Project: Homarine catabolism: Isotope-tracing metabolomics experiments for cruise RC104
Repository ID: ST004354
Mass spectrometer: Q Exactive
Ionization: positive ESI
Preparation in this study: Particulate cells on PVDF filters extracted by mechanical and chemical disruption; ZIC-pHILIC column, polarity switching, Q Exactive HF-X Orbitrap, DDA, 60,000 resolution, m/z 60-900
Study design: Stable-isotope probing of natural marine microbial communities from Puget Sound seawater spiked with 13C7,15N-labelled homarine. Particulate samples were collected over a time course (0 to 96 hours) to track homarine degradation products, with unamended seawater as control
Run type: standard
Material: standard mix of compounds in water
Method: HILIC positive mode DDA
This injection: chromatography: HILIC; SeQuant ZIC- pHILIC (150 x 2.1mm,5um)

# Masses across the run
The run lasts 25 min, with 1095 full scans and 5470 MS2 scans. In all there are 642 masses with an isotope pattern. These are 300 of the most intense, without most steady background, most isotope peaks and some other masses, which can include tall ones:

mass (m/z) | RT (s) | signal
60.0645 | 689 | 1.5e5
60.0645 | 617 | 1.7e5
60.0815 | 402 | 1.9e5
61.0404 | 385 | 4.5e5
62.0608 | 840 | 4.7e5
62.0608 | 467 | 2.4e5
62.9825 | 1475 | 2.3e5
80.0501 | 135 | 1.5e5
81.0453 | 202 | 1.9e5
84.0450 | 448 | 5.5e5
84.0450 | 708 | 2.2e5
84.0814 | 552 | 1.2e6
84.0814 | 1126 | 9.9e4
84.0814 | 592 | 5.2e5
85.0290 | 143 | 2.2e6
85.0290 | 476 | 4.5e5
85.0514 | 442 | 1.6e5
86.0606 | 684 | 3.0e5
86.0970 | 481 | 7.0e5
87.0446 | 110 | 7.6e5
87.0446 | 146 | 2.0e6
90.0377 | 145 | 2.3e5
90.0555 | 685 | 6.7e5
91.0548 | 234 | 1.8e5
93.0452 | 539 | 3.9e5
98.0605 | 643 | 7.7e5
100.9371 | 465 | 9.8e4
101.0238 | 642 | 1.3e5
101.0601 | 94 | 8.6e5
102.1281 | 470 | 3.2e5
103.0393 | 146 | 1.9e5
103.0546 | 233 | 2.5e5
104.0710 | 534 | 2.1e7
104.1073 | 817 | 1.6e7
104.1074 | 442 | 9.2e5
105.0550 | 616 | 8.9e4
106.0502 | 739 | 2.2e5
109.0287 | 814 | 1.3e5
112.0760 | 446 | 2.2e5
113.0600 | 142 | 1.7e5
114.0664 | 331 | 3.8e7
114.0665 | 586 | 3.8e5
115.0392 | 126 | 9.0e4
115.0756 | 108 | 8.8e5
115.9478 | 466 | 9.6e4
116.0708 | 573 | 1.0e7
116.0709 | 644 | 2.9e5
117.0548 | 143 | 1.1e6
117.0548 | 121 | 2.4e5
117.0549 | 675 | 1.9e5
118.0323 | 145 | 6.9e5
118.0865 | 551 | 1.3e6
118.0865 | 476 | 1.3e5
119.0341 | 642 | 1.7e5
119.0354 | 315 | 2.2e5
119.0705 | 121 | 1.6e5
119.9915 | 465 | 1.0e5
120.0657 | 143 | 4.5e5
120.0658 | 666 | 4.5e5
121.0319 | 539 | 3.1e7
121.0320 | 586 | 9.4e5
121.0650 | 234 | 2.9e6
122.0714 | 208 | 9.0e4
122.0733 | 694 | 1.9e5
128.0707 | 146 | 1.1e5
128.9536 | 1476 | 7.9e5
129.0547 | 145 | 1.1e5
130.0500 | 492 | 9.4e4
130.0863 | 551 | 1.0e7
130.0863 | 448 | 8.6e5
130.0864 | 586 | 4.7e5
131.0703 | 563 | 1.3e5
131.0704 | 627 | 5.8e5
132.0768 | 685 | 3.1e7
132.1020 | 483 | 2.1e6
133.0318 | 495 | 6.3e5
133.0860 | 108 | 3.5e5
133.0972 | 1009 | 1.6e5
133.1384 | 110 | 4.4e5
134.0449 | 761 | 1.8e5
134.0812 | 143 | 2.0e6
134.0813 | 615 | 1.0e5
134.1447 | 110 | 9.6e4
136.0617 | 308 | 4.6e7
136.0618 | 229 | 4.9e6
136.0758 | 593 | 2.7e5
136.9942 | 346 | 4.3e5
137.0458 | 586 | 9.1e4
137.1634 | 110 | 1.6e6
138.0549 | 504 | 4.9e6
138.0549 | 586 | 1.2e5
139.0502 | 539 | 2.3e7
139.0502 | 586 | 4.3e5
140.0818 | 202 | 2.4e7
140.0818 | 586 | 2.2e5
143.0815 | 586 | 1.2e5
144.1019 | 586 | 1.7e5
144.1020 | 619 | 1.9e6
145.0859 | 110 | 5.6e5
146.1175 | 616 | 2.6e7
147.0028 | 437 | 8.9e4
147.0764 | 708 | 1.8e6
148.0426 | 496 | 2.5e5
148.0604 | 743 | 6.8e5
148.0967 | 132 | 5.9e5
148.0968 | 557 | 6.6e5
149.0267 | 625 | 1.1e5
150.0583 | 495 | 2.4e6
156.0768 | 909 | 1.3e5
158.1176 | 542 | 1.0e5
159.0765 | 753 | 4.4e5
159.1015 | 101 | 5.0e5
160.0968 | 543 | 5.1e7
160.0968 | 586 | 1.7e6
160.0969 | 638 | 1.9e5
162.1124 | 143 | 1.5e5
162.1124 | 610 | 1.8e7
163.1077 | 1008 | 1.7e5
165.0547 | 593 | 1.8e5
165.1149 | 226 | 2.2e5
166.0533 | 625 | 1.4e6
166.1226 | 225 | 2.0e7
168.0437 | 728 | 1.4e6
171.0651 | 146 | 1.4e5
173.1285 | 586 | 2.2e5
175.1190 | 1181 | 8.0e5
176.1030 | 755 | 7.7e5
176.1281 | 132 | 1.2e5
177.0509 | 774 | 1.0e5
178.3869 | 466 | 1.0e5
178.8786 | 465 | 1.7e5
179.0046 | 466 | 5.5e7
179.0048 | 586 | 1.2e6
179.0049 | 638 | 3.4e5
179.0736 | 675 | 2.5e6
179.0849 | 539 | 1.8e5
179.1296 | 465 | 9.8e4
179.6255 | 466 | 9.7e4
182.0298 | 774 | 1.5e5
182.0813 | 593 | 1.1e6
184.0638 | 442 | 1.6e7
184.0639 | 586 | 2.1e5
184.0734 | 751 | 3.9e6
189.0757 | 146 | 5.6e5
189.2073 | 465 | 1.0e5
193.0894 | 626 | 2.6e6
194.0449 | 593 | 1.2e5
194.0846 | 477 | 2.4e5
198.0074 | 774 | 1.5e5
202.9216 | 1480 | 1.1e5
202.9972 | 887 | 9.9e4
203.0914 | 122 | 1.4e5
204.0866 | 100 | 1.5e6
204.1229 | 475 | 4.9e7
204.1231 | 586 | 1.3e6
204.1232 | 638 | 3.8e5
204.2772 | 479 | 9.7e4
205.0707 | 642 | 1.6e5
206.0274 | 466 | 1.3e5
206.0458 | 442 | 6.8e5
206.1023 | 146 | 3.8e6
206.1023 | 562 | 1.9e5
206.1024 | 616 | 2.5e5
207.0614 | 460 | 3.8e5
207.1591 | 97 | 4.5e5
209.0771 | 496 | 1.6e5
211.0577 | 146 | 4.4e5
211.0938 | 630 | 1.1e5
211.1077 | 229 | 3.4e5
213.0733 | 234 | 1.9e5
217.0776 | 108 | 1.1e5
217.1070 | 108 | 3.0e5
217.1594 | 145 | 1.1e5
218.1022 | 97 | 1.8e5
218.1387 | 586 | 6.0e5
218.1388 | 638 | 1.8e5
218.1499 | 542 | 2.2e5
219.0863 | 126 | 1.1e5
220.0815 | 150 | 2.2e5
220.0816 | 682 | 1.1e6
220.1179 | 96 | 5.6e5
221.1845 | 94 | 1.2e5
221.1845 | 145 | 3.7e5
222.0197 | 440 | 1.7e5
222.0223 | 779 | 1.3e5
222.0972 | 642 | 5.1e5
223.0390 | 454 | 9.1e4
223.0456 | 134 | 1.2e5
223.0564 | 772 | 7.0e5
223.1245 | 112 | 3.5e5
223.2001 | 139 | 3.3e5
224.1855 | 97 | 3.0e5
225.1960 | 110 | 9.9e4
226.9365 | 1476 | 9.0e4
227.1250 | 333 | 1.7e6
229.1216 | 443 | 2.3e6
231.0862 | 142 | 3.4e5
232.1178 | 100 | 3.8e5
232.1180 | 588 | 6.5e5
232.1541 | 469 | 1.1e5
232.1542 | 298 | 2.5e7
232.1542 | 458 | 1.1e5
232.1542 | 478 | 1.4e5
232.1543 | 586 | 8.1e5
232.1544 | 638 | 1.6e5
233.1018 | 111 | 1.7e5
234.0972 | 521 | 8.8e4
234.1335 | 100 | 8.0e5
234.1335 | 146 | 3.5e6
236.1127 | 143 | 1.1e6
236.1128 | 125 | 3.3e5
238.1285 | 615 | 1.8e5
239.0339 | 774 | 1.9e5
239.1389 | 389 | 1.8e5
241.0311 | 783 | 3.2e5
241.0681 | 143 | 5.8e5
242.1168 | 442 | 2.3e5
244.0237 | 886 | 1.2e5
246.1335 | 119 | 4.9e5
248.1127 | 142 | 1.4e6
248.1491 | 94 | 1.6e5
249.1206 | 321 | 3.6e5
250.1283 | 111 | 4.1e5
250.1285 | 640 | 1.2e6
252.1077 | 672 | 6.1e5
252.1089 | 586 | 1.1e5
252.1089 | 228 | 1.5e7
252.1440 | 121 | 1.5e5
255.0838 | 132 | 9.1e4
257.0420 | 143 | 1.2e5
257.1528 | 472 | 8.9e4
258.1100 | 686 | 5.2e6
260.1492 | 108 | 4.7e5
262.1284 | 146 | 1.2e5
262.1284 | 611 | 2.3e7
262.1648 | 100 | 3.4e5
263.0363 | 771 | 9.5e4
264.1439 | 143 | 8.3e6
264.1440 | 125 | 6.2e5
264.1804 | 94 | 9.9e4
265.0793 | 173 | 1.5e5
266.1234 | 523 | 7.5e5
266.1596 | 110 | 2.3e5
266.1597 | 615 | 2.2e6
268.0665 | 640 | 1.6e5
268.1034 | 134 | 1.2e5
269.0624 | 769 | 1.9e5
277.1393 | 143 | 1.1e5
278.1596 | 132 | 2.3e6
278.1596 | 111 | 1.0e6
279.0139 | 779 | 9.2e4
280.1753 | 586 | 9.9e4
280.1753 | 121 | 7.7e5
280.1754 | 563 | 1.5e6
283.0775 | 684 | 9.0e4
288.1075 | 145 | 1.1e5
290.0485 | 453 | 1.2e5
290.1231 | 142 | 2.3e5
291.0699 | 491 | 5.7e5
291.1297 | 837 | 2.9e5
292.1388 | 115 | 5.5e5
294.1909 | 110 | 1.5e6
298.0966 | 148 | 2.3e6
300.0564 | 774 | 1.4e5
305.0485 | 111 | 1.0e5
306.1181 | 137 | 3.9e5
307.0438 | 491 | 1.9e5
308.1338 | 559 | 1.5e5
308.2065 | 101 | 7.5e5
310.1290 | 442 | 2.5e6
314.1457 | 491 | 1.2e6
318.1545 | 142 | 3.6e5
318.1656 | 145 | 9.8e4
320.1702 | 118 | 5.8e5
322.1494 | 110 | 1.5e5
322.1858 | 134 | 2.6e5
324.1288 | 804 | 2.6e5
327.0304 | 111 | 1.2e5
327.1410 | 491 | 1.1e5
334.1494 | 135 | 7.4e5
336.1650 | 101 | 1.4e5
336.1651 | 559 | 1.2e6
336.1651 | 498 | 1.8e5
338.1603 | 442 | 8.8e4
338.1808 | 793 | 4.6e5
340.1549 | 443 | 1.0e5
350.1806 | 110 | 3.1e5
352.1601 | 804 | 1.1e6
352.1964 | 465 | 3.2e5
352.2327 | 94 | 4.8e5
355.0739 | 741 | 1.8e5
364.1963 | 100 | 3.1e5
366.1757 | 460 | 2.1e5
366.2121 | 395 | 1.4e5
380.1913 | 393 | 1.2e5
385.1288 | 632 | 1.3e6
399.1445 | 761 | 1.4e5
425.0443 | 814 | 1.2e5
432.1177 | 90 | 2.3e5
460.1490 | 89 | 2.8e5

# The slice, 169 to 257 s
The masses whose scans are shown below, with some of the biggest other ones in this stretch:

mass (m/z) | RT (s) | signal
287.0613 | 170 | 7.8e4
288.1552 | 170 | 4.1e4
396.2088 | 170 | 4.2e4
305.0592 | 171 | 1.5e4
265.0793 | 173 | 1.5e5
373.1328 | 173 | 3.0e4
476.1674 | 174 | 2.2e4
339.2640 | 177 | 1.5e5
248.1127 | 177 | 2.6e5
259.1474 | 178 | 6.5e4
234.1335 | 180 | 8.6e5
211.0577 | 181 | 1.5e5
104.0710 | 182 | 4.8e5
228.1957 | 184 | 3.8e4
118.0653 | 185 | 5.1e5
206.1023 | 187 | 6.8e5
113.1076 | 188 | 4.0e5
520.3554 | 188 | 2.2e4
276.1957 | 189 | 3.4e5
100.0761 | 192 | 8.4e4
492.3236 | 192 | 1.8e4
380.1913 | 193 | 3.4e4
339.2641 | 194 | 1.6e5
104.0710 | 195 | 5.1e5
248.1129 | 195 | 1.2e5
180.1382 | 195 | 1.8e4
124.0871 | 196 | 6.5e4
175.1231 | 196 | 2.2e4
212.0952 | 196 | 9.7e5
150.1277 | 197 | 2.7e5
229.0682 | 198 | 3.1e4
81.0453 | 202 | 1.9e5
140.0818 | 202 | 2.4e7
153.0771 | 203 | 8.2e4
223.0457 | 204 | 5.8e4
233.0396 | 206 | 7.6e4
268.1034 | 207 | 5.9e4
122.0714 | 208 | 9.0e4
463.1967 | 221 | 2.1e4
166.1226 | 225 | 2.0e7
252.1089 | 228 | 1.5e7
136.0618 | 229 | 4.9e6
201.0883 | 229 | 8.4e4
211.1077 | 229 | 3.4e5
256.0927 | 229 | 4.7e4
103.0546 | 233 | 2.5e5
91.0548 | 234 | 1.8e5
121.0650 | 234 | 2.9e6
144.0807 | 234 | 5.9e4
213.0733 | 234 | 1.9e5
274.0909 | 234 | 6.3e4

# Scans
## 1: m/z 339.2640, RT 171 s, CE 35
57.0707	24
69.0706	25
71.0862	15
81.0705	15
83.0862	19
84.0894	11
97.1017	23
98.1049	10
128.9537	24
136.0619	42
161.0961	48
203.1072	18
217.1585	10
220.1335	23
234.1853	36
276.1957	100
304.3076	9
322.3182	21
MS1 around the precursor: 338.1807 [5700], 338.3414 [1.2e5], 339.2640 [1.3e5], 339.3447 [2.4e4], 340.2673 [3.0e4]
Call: Small ions: 136.0619 C5H6N5+, 97.1017 C7H13+, 83.0862 C6H11+, 81.0705 C6H9+, 71.0862 C5H11+. No formula scored well. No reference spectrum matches.

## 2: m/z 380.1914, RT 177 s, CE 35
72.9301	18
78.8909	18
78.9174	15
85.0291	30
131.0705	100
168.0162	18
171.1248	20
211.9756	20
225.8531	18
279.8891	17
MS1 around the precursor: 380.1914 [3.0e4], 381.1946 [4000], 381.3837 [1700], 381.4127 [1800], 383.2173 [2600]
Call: Small ions: 171.1248 C7H15N4O+, 131.0705 C6H11O3+, 85.0291 C4H5O2+. Tentative formulas, best first: C16H30NO9+, score 0.35. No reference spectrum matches.

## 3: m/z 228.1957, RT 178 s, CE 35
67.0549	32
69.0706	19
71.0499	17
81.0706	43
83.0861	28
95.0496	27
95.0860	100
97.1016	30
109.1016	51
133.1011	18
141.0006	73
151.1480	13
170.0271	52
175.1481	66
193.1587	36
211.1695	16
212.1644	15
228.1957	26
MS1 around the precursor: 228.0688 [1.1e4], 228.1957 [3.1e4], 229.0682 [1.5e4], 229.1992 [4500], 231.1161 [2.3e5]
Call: Likely formula C13H25NO2 ([M+H]+, ion C13H26NO2+). (p = 0.73).
Peaks: 67.0549 C5H7+; 69.0706 C5H9+; 71.0499 C4H7O+; 81.0706 C6H9+; 83.0861 C6H11+; 95.0496 C6H7O+; 95.0860 C7H11+; 97.1016 C7H13+; 109.1016 C8H13+; 133.1011 C10H13+; 151.1480 C11H19+ (loss of C2H7NO2); 175.1481 C13H19+ (loss of 2 H2O + NH3); 193.1587 C13H21O+ (loss of H2O + NH3); 211.1695 C13H23O2+ (loss of NH3); 212.1644 C12H22NO2+ (loss of CH4); 228.1957 C13H26NO2+ precursor
Chance of each structure for C13H25NO2 [M+H]+: 13-aminotridec-8-enoic acid, NCCCCC=CCCCCCCC(=O)O, p=0.33; other, p=0.67

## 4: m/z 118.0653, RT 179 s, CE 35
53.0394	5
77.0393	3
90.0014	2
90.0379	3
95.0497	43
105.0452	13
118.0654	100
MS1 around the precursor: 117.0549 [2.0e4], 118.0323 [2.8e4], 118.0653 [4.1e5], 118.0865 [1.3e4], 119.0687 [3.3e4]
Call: Best ion formula, uncertain: C8H8N+.

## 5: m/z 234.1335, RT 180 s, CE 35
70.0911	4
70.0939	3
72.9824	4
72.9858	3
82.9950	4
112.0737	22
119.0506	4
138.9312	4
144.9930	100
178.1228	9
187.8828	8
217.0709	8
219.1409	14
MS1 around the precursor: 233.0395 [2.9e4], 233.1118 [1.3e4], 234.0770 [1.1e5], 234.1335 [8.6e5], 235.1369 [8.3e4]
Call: Best ion formula, uncertain: C10H20NO5+. Another ion of the same compound would help confirm this.

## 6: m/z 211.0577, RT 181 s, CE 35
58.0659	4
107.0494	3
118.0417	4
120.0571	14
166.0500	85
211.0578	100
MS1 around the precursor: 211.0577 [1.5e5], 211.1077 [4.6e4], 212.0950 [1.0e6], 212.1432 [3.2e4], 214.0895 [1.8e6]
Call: Ion formula C8H12NaO5+; adduct and structure open. Another ion of the same compound would help confirm this.

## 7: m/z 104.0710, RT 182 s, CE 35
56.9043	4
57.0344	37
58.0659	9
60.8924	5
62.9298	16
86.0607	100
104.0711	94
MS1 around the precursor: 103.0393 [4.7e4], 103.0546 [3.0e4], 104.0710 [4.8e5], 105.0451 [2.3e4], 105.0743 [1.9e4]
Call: [M+H]+ of C4H9NO2, probably 3-aminoisobutanoic acid, CC(CN)C(=O)O. (p = 0.79).
Peaks: 57.0344 C3H5O+ (loss of CH5NO); 58.0659 C3H8N+ (loss of CH2O2); 86.0607 C4H8NO+ (loss of H2O); 104.0711 C4H10NO2+ precursor
Chance of each structure for C4H9NO2 [M+H]+: 3-aminoisobutanoic acid, CC(CN)C(=O)O, p=0.79; other, p=0.21

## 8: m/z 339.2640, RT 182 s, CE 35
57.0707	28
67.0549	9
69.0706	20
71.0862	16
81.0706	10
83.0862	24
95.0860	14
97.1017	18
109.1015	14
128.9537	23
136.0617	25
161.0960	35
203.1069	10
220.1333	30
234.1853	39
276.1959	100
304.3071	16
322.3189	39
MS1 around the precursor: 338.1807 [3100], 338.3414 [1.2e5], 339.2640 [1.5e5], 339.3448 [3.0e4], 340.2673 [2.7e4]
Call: Small ions: 109.1015 C8H13+, 97.1017 C7H13+, 95.0860 C7H11+, 83.0862 C6H11+, 81.0706 C6H9+, 71.0862 C5H11+. No formula scored well. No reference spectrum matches.

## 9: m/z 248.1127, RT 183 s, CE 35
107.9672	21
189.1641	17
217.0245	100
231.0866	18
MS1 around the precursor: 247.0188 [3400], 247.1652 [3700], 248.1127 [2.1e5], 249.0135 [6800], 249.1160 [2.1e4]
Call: Ion formula C10H18NO6+; adduct and structure open. This scan alone may not settle the call. Much of the strong signal is not assigned to this ion.

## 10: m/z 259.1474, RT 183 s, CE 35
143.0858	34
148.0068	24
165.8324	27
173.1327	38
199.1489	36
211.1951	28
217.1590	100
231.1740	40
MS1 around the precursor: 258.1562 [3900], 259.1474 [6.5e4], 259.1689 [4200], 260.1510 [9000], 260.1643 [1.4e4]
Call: Small ions: 143.0858 C11H11+. No formula scored well. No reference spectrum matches.

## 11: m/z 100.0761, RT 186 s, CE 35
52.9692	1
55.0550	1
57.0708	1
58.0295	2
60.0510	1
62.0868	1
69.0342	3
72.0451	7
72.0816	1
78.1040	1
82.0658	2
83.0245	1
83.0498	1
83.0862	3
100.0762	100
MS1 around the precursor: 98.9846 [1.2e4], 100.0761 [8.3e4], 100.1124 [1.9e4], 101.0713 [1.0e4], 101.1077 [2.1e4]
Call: Likely formula C5H9NO ([M+H]+, ion C5H10NO+). (p = 0.87).
Peaks: 55.0550 C4H7+ (loss of CH3NO); 57.0708 C4H9+ (loss of HNCO); 58.0295 C2H4NO+ (loss of C3H6); 69.0342 C4H5O+ (loss of CH5N); 72.0451 C3H6NO+ (loss of C2H4); 72.0816 C4H10N+ (loss of CO); 82.0658 C5H8N+ (loss of H2O); 83.0498 C5H7O+ (loss of NH3); 100.0762 C5H10NO+ precursor
Chance of each structure for C5H9NO [M+H]+: Butyl isocyanate, CCCCN=C=O, p=0.16; 4-ethylazetidin-2-one, CCC1CC(=O)N1, p=0.07; other, p=0.77

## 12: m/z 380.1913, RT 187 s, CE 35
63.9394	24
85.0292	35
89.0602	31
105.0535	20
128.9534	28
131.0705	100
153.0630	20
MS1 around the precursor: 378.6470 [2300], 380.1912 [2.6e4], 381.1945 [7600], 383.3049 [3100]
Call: Small ions: 131.0705 C6H11O3+, 89.0602 C4H9O2+. No formula scored well. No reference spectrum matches.

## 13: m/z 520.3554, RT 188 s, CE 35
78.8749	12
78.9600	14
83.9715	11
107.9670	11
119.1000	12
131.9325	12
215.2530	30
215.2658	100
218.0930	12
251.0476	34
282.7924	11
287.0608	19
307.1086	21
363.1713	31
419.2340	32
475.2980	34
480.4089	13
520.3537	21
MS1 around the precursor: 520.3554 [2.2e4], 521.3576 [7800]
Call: Best ion formula, uncertain: C30H51NO4P+. This scan alone may not settle the call. Much of the strong signal is not assigned to this ion.

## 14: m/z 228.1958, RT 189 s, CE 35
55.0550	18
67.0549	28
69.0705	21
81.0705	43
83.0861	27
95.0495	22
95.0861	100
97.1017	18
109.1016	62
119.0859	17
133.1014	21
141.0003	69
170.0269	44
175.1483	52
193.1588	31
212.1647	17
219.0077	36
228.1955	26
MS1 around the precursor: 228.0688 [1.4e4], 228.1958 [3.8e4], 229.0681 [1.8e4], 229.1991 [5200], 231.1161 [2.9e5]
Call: Likely formula C13H25NO2 ([M+H]+, ion C13H26NO2+). (p = 0.72).
Peaks: 55.0550 C4H7+; 67.0549 C5H7+; 69.0705 C5H9+; 81.0705 C6H9+; 83.0861 C6H11+; 95.0495 C6H7O+; 95.0861 C7H11+; 97.1017 C7H13+; 109.1016 C8H13+; 119.0859 C9H11+; 133.1014 C10H13+; 175.1483 C13H19+ (loss of 2 H2O + NH3); 193.1588 C13H21O+ (loss of H2O + NH3); 212.1647 C12H22NO2+ (loss of CH4); 228.1955 C13H26NO2+ precursor
Chance of each structure for C13H25NO2 [M+H]+: 13-aminotridec-8-enoic acid, NCCCCC=CCCCCCCC(=O)O, p=0.33; other, p=0.67

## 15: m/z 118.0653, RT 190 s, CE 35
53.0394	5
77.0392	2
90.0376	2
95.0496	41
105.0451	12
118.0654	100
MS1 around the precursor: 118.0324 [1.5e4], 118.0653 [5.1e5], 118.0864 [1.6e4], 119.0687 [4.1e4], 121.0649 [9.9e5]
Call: Best ion formula, uncertain: C8H8N+.

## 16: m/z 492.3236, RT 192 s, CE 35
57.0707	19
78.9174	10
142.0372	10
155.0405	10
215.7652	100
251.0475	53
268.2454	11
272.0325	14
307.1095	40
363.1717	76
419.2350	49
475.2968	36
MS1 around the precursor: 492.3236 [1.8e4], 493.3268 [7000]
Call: Likely formula C28H43O4P ([M+NH4]+, ion C28H47NO4P+).

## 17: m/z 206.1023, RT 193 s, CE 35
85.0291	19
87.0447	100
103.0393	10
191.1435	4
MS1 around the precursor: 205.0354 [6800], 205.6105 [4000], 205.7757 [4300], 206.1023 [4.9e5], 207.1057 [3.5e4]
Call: Ion formula C8H16NO5+; adduct and structure open. (p = 0.99).
Peaks: 85.0291 C4H5O2+; 87.0447 C4H7O2+; 103.0393 C4H7O3+

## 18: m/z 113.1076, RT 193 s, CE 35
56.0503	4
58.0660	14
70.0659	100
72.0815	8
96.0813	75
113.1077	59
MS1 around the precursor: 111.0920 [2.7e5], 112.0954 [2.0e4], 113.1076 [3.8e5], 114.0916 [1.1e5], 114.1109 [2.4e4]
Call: Likely formula C6H12N2 ([M+H]+, ion C6H13N2+). (p = 0.96).
Peaks: 56.0503 C3H6N+ (loss of C3H7N); 58.0660 C3H8N+ (loss of C3H5N); 70.0659 C4H8N+ (loss of C2H5N); 72.0815 C4H10N+ (loss of C2H3N); 96.0813 C6H10N+ (loss of NH3); 113.1077 C6H13N2+ precursor

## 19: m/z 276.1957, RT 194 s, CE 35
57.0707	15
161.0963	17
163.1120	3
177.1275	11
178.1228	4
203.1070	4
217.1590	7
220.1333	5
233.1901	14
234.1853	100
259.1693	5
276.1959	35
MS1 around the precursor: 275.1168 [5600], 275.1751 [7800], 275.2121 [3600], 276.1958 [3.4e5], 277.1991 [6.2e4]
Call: Ion formula C17H26NO2+; adduct and structure open. (p = 0.93).
Peaks: 57.0707 C4H9+; 161.0963 C11H13O+; 177.1275 C12H17O+ (loss of C5H9NO); 203.1070 C13H15O2+ (loss of C4H11N); 217.1590 C15H21O+ (loss of C2H5NO); 220.1333 C13H18NO2+ (loss of C4H8); 233.1901 C16H25O+ (loss of HNCO); 234.1853 C15H24NO+ (loss of C2H2O); 259.1693 C17H23O2+ (loss of NH3); 276.1959 C17H26NO2+ precursor
Chance of each structure for C17H25NO2 [M+H]+: CC(C)(C)c1cc(C2CC(=O)N2)cc(C(C)(C)C)c1O (in silico), p=0.10; 3-(3,5-ditert-butyl-2-hydroxyphenyl)prop-2-enamide, CC(C)(C)c1cc(C=CC(N)=O)c(O)c(C(C)(C)C)c1, p=0.03; other, p=0.87

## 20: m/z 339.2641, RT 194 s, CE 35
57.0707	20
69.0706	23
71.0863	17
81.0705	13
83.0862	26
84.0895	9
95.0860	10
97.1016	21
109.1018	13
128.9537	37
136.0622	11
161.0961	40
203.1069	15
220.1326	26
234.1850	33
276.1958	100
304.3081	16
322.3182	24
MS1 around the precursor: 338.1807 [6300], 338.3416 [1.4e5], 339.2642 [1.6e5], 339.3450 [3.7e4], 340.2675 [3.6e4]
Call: Small ions: 136.0622 C5H6N5+, 109.1018 C8H13+, 97.1016 C7H13+, 95.0860 C7H11+, 83.0862 C6H11+, 81.0705 C6H9+. No formula scored well. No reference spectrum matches.

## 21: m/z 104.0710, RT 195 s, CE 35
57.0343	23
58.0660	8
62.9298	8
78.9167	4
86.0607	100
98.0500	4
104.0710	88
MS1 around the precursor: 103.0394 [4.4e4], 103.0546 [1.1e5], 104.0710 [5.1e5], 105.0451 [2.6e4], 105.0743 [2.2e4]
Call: [M+H]+ of C4H9NO2, probably 3-aminoisobutanoic acid, CC(CN)C(=O)O. (p = 0.80).
Peaks: 57.0343 C3H5O+ (loss of CH5NO); 58.0660 C3H8N+ (loss of CH2O2); 86.0607 C4H8NO+ (loss of H2O); 104.0710 C4H10NO2+ precursor
Chance of each structure for C4H9NO2 [M+H]+: 3-aminoisobutanoic acid, CC(CN)C(=O)O, p=0.80; other, p=0.20

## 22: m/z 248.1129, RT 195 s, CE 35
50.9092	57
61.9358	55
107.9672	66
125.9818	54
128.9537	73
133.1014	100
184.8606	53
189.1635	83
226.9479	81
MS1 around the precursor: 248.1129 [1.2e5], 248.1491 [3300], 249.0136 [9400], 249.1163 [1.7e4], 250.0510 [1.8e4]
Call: Best ion formula, uncertain: C10H18NO6+. Much of the strong signal is not assigned to this ion.

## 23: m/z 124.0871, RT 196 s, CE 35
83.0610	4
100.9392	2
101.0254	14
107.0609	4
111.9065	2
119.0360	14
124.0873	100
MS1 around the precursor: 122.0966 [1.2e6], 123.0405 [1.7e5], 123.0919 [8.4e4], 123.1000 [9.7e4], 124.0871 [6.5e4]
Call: Mass differences fit NH3 to 107.0609. Small ions: 107.0609 C6H7N2+, 83.0610 C4H7N2+. No formula scored well. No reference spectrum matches.

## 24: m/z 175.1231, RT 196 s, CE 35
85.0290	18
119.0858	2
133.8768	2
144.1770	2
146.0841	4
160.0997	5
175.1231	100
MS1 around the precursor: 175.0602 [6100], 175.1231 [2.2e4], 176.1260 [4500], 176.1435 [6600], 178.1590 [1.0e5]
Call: Ion formula C11H15N2+; adduct and structure open. This scan alone may not settle the call.

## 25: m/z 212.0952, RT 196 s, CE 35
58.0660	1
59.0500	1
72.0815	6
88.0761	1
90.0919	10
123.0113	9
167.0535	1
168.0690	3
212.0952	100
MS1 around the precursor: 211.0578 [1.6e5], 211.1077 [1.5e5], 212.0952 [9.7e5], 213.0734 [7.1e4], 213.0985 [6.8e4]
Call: Ion formula C7H18NO4S+; adduct and structure open. (p = 1.00).
Peaks: 58.0660 C3H8N+; 59.0500 C3H7O+; 72.0815 C4H10N+; 88.0761 C4H10NO+; 90.0919 C4H12NO+; 123.0113 C3H7O3S+ (loss of C4H11NO); 168.0690 C5H14NO3S+ (loss of C2H4O); 212.0952 C7H18NO4S+ precursor

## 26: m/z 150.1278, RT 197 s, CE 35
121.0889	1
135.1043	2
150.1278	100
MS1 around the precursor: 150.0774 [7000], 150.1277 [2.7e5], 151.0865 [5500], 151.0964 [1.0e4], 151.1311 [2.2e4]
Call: Ion formula C10H16N+; adduct and structure open. (p = 1.00).
Peaks: 121.0889 C8H11N+•; 135.1043 C9H13N+•; 150.1278 C10H16N+ precursor

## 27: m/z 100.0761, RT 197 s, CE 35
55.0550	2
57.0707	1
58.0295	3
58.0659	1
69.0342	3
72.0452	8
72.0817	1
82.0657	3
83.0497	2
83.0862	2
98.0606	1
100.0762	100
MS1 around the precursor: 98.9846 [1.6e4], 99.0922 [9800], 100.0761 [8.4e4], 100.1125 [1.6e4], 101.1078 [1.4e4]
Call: Likely formula C5H9NO ([M+H]+, ion C5H10NO+). (p = 0.88).
Peaks: 55.0550 C4H7+ (loss of CH3NO); 57.0707 C4H9+ (loss of HNCO); 58.0295 C2H4NO+ (loss of C3H6); 58.0659 C3H8N+ (loss of C2H2O); 69.0342 C4H5O+ (loss of CH5N); 72.0452 C3H6NO+ (loss of C2H4); 72.0817 C4H10N+ (loss of CO); 82.0657 C5H8N+ (loss of H2O); 83.0497 C5H7O+ (loss of NH3); 100.0762 C5H10NO+ precursor
Chance of each structure for C5H9NO [M+H]+: Butyl isocyanate, CCCCN=C=O, p=0.17; 4-ethylazetidin-2-one, CCC1CC(=O)N1, p=0.07; other, p=0.76

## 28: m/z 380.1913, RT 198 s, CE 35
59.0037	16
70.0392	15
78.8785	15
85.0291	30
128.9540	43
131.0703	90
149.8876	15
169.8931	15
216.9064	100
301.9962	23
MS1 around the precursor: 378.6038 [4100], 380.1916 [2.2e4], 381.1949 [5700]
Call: Small ions: 131.0703 C6H11O3+, 85.0291 C4H5O2+. No formula scored well. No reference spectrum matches.

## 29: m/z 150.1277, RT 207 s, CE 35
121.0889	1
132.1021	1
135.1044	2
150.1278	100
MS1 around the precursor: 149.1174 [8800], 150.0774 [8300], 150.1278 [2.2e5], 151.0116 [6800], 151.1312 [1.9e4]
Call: Ion formula C10H16N+; adduct and structure open. (p = 0.99).
Peaks: 121.0889 C8H11N+•; 135.1044 C9H13N+•; 150.1278 C10H16N+ precursor

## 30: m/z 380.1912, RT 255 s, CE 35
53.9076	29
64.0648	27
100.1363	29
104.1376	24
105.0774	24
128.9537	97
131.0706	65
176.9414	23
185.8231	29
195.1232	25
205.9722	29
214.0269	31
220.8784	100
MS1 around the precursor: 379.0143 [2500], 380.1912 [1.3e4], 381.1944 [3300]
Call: Ion formula C16H30NO9+; adduct and structure open. This scan alone may not settle the call. Much of the strong signal is not assigned to this ion.

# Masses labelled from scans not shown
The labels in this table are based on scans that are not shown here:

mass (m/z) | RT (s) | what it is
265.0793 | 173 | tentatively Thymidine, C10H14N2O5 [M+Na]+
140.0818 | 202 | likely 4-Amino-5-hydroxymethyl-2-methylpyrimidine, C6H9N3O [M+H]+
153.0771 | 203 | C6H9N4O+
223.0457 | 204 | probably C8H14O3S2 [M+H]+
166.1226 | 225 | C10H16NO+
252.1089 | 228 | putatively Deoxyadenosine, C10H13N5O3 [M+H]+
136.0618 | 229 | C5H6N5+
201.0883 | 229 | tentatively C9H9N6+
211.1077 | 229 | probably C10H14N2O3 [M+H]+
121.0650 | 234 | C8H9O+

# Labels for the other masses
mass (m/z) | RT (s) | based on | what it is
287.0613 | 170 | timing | probably [M+2Na-H]+ of the molecule that gives 265.0793 (tentatively Thymidine)
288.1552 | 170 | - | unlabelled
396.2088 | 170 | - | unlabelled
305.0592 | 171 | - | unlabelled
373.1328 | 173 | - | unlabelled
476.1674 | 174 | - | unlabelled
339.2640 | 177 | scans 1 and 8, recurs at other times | unlabelled (perhaps background, or a peak's tail)
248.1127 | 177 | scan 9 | probably C10H18NO6+ (the spectrum may be mixed)
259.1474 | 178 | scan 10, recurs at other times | unlabelled (perhaps background, or a peak's tail)
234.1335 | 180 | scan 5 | tentatively C10H20NO5+
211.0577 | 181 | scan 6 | probably C8H12NaO5+
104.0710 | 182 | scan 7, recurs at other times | likely 3-aminoisobutanoic acid, C4H9NO2 [M+H]+ (perhaps background, or a peak's tail)
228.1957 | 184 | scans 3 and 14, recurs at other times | probably C13H25NO2 [M+H]+ (perhaps background, or a peak's tail)
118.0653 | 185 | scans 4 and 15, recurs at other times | tentatively C8H8N+ (perhaps background, or a peak's tail)
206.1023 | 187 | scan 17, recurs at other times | C8H16NO5+ (perhaps background, or a peak's tail)
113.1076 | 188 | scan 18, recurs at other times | probably C6H12N2 [M+H]+ (perhaps background, or a peak's tail)
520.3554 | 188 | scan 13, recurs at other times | tentatively C30H51NO4P+ (the spectrum may be mixed) (perhaps background, or a peak's tail)
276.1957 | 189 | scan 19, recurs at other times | C17H26NO2+ (perhaps background, or a peak's tail)
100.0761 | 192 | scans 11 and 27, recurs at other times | probably C5H9NO [M+H]+ (perhaps background, or a peak's tail)
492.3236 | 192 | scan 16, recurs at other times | probably C28H43O4P [M+NH4]+ (perhaps background, or a peak's tail)
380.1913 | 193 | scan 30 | probably C16H30NO9+ (the spectrum may be mixed), in a PEG-type series, so probably a contaminant
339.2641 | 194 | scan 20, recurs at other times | unlabelled (perhaps background, or a peak's tail)
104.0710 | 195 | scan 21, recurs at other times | likely 3-aminoisobutanoic acid, C4H9NO2 [M+H]+ (perhaps background, or a peak's tail)
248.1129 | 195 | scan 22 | tentatively C10H18NO6+ (the spectrum may be mixed)
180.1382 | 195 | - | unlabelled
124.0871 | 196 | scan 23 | unlabelled
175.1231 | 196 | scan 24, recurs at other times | probably C11H15N2+ (perhaps background, or a peak's tail)
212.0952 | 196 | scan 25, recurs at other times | C7H18NO4S+ (perhaps background, or a peak's tail)
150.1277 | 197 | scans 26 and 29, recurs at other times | C10H16N+ (perhaps background, or a peak's tail)
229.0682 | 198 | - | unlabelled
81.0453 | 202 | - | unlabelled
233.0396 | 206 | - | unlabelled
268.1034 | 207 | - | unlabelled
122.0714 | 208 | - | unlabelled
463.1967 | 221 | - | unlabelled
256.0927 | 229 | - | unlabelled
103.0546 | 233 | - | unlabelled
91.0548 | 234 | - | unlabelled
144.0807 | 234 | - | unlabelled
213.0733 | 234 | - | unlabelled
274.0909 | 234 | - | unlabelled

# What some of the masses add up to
- At 173 s, 2 masses probably come from one molecule, tentatively Thymidine (C10H14N2O5): 265.0793 [M+Na]+ and 287.0613 [M+2Na-H]+.